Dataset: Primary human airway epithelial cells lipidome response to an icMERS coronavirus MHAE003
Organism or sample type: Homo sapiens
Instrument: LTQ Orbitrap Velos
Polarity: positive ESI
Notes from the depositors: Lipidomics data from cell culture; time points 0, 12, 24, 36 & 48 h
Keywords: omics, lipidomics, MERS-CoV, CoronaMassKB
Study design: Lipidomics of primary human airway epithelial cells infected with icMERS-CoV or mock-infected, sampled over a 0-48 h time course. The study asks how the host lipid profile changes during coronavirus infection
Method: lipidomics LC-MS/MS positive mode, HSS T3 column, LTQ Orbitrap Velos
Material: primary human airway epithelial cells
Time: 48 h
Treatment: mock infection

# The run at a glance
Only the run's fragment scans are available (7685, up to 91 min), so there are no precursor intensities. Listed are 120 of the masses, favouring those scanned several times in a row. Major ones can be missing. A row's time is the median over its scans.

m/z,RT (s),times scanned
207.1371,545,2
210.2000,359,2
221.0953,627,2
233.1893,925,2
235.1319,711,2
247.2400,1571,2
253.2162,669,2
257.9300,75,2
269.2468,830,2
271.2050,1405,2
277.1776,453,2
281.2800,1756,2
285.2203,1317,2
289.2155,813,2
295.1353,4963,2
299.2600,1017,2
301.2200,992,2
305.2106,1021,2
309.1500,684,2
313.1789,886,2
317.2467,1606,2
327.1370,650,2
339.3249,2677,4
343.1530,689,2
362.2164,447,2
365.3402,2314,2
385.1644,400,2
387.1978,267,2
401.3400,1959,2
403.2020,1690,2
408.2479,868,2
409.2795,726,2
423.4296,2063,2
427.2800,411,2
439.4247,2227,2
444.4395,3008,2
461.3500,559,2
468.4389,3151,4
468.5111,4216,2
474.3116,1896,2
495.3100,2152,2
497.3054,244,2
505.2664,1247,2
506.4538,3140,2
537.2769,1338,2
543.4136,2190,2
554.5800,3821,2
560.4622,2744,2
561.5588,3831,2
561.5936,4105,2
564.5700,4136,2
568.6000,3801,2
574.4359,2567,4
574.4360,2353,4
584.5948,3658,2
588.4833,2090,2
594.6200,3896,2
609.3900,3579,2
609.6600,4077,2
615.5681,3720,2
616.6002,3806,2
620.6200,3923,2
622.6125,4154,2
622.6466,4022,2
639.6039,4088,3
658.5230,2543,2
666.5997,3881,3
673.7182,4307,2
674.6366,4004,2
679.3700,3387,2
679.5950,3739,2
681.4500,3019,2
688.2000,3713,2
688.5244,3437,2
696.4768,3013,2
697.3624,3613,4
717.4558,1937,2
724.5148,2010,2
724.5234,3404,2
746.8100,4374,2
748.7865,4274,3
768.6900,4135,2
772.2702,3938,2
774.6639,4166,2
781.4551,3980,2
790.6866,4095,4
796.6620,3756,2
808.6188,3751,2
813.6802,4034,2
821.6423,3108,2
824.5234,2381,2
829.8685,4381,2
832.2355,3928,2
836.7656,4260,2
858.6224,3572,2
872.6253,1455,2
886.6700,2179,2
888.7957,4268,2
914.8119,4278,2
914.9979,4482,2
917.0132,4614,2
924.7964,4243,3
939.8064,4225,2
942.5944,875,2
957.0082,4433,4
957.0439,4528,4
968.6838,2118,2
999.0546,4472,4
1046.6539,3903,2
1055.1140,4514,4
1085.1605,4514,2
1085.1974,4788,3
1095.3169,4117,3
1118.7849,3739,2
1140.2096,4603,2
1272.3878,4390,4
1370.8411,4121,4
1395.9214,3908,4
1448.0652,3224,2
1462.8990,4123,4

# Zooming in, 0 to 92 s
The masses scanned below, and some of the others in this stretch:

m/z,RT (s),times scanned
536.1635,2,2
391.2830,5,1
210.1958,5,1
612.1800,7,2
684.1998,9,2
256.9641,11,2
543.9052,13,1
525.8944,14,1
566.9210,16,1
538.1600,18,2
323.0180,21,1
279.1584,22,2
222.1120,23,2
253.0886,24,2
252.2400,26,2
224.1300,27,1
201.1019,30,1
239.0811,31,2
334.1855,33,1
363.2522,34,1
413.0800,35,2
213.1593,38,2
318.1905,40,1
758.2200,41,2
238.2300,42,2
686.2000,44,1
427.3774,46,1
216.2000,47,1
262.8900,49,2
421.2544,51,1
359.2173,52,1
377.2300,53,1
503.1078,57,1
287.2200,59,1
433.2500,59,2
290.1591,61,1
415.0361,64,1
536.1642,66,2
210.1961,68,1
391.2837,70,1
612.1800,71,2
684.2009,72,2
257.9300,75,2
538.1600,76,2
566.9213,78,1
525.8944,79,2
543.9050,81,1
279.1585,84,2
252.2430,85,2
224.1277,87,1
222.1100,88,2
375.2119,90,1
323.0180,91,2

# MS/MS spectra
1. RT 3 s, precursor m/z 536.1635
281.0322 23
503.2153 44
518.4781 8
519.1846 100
Best ion formula, uncertain: C26H26F4N3O3S+. This scan alone may not settle the call. Some main peaks are unassigned, so the spectrum may be mixed.

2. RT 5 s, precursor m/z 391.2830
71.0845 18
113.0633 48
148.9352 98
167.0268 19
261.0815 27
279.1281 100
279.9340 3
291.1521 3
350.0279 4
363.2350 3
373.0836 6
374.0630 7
Best ion formula, uncertain: C24H39O4+. Some main peaks are unassigned, so the spectrum may be mixed.

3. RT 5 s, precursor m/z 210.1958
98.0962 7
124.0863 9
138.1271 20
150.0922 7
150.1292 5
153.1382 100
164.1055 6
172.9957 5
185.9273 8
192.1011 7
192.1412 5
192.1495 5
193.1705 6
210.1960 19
C12H24N3+; most likely C12H23N3 as [M+H]+. No structure assigned. This scan alone may not settle the call. Estimated probability 0.74.
Peak assignments:
- 210.1960 C12H24N3+ (precursor)
- 193.1705 C12H21N2+ (loss of NH3)
- 153.1382 C9H17N2+ (loss of C3H7N)
- 138.1271 C9H16N+ (loss of C3H8N2)
- 124.0863 C6H10N3+ (loss of C6H14)
- 98.0962 C6H12N+ (loss of C6H12N2)

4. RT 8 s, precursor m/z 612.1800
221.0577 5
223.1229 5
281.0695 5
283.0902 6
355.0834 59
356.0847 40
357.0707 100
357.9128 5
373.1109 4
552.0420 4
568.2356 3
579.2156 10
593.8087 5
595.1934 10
Reads as siloxane background ion. This scan alone may not settle the call. Estimated probability 0.93.

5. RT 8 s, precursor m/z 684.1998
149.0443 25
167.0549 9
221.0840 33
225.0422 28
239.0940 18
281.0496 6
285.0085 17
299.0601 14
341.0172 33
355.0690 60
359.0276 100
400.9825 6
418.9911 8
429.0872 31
Reads as siloxane background ion. Estimated probability 0.95.

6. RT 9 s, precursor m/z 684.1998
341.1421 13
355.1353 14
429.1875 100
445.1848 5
Reads as siloxane background ion. This scan alone may not settle the call. Estimated probability 0.93.

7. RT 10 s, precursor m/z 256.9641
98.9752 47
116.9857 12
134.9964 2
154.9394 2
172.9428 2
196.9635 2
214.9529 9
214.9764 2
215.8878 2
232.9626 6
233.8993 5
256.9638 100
Reads as inorganic or metal-containing ion. Estimated probability 0.80.

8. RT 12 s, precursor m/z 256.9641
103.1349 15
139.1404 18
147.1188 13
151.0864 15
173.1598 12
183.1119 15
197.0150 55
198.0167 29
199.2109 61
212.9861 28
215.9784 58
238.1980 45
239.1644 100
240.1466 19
Reads as inorganic or metal-containing ion. This scan alone may not settle the call. Estimated probability 0.78.

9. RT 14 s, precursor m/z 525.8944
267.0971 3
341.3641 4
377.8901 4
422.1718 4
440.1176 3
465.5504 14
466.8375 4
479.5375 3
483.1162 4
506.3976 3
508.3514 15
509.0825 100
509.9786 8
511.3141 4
Reads as inorganic or metal-containing ion. This scan alone may not settle the call. Estimated probability 0.65.

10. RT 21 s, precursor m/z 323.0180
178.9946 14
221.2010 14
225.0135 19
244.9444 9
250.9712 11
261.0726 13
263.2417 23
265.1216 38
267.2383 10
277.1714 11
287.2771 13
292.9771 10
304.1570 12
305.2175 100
Best ion formula, uncertain: C9H13N2O7P2+. Some main peaks are unassigned, so the spectrum may be mixed.

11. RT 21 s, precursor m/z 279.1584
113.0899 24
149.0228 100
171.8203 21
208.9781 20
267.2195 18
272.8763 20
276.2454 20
C16H23O4+; most likely C16H22O4 as [M+H]+. No structure assigned.

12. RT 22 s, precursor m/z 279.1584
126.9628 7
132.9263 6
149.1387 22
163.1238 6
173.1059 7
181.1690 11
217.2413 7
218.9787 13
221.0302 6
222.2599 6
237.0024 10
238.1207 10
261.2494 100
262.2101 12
The ion is C16H23O4+. This scan alone may not settle the call. Some main peaks are unassigned, so the spectrum may be mixed.

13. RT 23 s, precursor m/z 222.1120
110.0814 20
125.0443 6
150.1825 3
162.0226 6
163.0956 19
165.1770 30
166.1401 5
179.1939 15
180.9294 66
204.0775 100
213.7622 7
Best ion formula, uncertain: C12H16NO3+.

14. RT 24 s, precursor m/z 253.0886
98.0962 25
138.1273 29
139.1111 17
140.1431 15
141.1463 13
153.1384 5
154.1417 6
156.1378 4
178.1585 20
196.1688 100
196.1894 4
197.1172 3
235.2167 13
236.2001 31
Formula: undetermined. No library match.

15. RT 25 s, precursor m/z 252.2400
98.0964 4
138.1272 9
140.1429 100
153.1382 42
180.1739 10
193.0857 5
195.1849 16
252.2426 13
C15H30N3+; most likely C15H29N3 as [M+H]+. No structure assigned. Estimated probability 0.98.
Peak assignments:
- 252.2426 C15H30N3+ (precursor)
- 195.1849 C12H23N2+ (loss of C3H7N)
- 180.1739 C12H22N+ (loss of C3H8N2)
- 153.1382 C9H17N2+ (loss of C6H13N)
- 140.1429 C9H18N+ (loss of C6H12N2)
- 138.1272 C9H16N+ (loss of C6H14N2)
- 98.0964 C6H12N+ (loss of C9H18N2)

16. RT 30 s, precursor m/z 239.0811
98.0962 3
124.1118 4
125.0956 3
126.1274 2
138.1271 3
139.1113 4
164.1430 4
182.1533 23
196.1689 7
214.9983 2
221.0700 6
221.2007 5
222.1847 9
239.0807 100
Precursor loses H2O to 221.0700. Small ions: 98.0962 C6H12N+. Formula: undetermined. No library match.

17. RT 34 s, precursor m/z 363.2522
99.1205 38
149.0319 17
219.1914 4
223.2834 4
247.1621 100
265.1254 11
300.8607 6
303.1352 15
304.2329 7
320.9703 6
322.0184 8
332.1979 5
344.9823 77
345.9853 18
Best ion formula, uncertain: C22H35O4+. Some main peaks are unassigned, so the spectrum may be mixed.

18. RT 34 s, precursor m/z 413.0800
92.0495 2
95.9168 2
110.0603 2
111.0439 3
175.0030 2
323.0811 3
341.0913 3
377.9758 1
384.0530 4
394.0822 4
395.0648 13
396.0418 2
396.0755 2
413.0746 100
Small ions: 110.0603 C6H8NO+, 92.0495 C6H6N+. Formula: undetermined. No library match.

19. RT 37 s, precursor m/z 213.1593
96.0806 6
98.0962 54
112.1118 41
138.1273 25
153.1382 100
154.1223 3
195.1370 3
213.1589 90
C11H21N2O2+; most likely C11H20N2O2 as [M+H]+. No structure assigned. Estimated probability 0.90.
Peak assignments:
- 213.1589 C11H21N2O2+ (precursor)
- 153.1382 C9H17N2+ (loss of C2H4O2)
- 138.1273 C9H16N+ (loss of C2H5NO2)
- 112.1118 C7H14N+ (loss of C4H7NO2)
- 98.0962 C6H12N+ (loss of C5H9NO2)
- 96.0806 C6H10N+ (loss of C5H11NO2)

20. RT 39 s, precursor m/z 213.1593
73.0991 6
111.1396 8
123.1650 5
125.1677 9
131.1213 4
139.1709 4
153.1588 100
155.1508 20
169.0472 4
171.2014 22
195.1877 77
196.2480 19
The ion is C11H21N2O2+. This scan alone may not settle the call. Some main peaks are unassigned, so the spectrum may be mixed.

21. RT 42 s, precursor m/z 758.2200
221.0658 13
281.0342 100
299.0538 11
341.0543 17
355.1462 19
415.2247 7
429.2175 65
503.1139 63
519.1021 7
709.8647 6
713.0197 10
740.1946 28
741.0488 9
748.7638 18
Reads as siloxane background ion. This scan alone may not settle the call. Estimated probability 0.93.

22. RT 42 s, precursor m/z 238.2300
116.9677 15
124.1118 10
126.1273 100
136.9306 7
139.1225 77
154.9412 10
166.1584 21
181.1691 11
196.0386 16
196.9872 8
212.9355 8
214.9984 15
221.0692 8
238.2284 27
Formula: undetermined. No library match.

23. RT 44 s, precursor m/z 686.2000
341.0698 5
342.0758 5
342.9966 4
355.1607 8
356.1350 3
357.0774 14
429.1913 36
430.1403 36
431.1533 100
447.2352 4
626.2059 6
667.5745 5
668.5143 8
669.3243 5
Reads as siloxane background ion. This scan alone may not settle the call. Estimated probability 0.93.

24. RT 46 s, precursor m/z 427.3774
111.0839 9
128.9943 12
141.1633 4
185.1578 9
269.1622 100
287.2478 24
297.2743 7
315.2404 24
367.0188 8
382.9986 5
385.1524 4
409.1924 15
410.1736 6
Best ion formula, uncertain: C26H51O4+. This scan alone may not settle the call. Some main peaks are unassigned, so the spectrum may be mixed.

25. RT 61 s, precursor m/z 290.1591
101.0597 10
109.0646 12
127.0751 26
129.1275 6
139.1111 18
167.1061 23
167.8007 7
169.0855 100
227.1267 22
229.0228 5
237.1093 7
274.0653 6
C13H24NO6+; most likely C13H20O6 as [M+NH4]+. No structure assigned. Estimated probability 0.89.
Structure candidates for C13H20O6 [M+NH4]+, most likely first:
- 6,8-dioxotridecanedioic acid, O=C(O)CCCCC(=O)CC(=O)CCCCC(=O)O (0.05)
- CCC1CC(=O)OC(C)CC(=O)OC(C)CC(=O)O1 (0.03)
- CC(C)(CC(=O)CC(=O)CC(C)(C)C(=O)O)C(=O)O (in silico) (0.03)
- none of these (0.89)
Peak assignments:
- 227.1267 C12H19O4+ (loss of CH5NO2)
- 169.0855 C9H13O3+ (loss of C4H11NO3)
- 167.1061 C10H15O2+ (loss of C3H9NO4)
- 139.1111 C9H15O+ (loss of C4H9NO5)
- 129.1275 C8H17O+ (loss of C5H7NO5)
- 127.0751 C7H11O2+ (loss of C6H13NO4)
- 109.0646 C7H9O+ (loss of C6H15NO5)
- 101.0597 C5H9O2+ (loss of C8H15NO4)

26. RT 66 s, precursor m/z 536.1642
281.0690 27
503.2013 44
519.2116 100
Reads as siloxane background ion. This scan alone may not settle the call. Estimated probability 0.93.

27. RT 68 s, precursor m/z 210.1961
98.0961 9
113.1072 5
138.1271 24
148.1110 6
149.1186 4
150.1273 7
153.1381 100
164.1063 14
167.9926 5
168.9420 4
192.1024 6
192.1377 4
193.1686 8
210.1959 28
C12H24N3+; most likely C12H23N3 as [M+H]+. No structure assigned. Estimated probability 0.83.
Peak assignments:
- 210.1959 C12H24N3+ (precursor)
- 193.1686 C12H21N2+ (loss of NH3)
- 153.1381 C9H17N2+ (loss of C3H7N)
- 150.1273 C10H16N+ (loss of C2H8N2)
- 138.1271 C9H16N+ (loss of C3H8N2)
- 113.1072 C6H13N2+ (loss of C6H11N)
- 98.0961 C6H12N+ (loss of C6H12N2)

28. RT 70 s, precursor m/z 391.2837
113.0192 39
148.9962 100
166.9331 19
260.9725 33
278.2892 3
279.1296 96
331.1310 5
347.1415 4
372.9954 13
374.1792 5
Best ion formula, uncertain: C24H39O4+. This scan alone may not settle the call. Some main peaks are unassigned, so the spectrum may be mixed.

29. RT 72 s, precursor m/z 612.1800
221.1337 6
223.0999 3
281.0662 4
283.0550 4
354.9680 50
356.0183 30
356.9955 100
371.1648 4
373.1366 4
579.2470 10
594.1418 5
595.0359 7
Reads as siloxane background ion. This scan alone may not settle the call. Estimated probability 0.93.

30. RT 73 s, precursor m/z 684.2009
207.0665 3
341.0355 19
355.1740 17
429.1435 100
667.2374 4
Reads as siloxane background ion. This scan alone may not settle the call. Estimated probability 0.93.

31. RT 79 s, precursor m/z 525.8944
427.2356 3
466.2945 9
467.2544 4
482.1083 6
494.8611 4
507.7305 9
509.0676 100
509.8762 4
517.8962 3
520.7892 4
Reads as inorganic or metal-containing ion. This scan alone may not settle the call. Estimated probability 0.78.

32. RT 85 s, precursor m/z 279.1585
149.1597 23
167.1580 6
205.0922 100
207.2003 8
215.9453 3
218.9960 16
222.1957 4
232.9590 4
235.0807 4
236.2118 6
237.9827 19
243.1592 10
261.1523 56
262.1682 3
The ion is C16H23O4+. This scan alone may not settle the call. Some main peaks are unassigned, so the spectrum may be mixed.

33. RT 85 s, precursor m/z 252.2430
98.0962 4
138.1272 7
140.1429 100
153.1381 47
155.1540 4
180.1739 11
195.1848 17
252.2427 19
C15H30N3+; most likely C15H29N3 as [M+H]+. No structure assigned. Estimated probability 0.98.
Peak assignments:
- 252.2427 C15H30N3+ (precursor)
- 195.1848 C12H23N2+ (loss of C3H7N)
- 180.1739 C12H22N+ (loss of C3H8N2)
- 153.1381 C9H17N2+ (loss of C6H13N)
- 140.1429 C9H18N+ (loss of C6H12N2)
- 138.1272 C9H16N+ (loss of C6H14N2)
- 98.0962 C6H12N+ (loss of C9H18N2)

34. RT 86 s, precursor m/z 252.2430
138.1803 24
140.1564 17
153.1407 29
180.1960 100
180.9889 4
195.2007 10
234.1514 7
Best ion formula, uncertain: C15H30N3+. This scan alone may not settle the call. Some main peaks are unassigned, so the spectrum may be mixed.

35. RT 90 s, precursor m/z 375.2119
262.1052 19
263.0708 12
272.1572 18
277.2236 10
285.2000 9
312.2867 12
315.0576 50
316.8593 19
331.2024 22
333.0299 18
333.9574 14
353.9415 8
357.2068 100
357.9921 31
Best ion formula, uncertain: C20H32NaO5+. Some main peaks are unassigned, so the spectrum may be mixed.

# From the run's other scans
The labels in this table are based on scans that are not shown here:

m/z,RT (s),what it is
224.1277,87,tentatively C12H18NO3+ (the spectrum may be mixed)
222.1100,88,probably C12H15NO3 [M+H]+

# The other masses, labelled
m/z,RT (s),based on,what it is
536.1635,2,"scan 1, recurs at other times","tentatively C26H26F4N3O3S+ (the spectrum may be mixed) (perhaps background, or a peak's tail)"
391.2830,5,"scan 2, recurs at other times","tentatively C24H39O4+ (the spectrum may be mixed) (perhaps background, or a peak's tail)"
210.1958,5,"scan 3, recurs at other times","probably C12H23N3 [M+H]+ (perhaps background, or a peak's tail)"
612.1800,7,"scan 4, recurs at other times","probably a siloxane background ion (perhaps background, or a peak's tail)"
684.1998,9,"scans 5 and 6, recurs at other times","probably a siloxane background ion (perhaps background, or a peak's tail)"
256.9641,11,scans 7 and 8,probably an inorganic or metal-containing ion
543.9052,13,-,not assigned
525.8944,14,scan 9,probably an inorganic or metal-containing ion
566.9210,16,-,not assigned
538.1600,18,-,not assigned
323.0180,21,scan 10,tentatively C9H13N2O7P2+ (the spectrum may be mixed)
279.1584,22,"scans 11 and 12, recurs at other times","probably C16H22O4 [M+H]+ (perhaps background, or a peak's tail)"
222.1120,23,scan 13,tentatively C12H16NO3+
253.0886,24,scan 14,not assigned
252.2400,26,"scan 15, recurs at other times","probably C15H29N3 [M+H]+ (perhaps background, or a peak's tail)"
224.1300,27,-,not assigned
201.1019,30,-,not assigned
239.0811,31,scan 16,not assigned
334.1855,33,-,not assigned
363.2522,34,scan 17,tentatively C22H35O4+ (the spectrum may be mixed)
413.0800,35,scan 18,not assigned
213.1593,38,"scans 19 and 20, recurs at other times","probably C11H20N2O2 [M+H]+ (perhaps background, or a peak's tail)"
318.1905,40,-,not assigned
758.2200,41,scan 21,probably a siloxane background ion
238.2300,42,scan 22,not assigned
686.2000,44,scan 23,probably a siloxane background ion
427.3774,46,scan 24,tentatively C26H51O4+ (the spectrum may be mixed)
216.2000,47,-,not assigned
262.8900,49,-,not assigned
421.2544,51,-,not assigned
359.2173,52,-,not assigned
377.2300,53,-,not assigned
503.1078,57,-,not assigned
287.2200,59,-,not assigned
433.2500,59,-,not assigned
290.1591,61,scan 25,probably C13H20O6 [M+NH4]+
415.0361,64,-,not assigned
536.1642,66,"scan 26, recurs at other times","probably a siloxane background ion (perhaps background, or a peak's tail)"
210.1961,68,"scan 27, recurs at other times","probably C12H23N3 [M+H]+ (perhaps background, or a peak's tail)"
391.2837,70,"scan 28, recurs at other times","tentatively C24H39O4+ (the spectrum may be mixed) (perhaps background, or a peak's tail)"
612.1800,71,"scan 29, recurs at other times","probably a siloxane background ion (perhaps background, or a peak's tail)"
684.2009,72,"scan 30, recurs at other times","probably a siloxane background ion (perhaps background, or a peak's tail)"
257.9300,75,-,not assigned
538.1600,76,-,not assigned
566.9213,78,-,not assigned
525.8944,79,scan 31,probably an inorganic or metal-containing ion
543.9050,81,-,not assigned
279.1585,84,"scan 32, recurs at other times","probably C16H23O4+ (the spectrum may be mixed) (perhaps background, or a peak's tail)"
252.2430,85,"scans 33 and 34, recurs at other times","probably C15H29N3 [M+H]+ (perhaps background, or a peak's tail)"
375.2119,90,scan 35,tentatively C20H32NaO5+ (the spectrum may be mixed)
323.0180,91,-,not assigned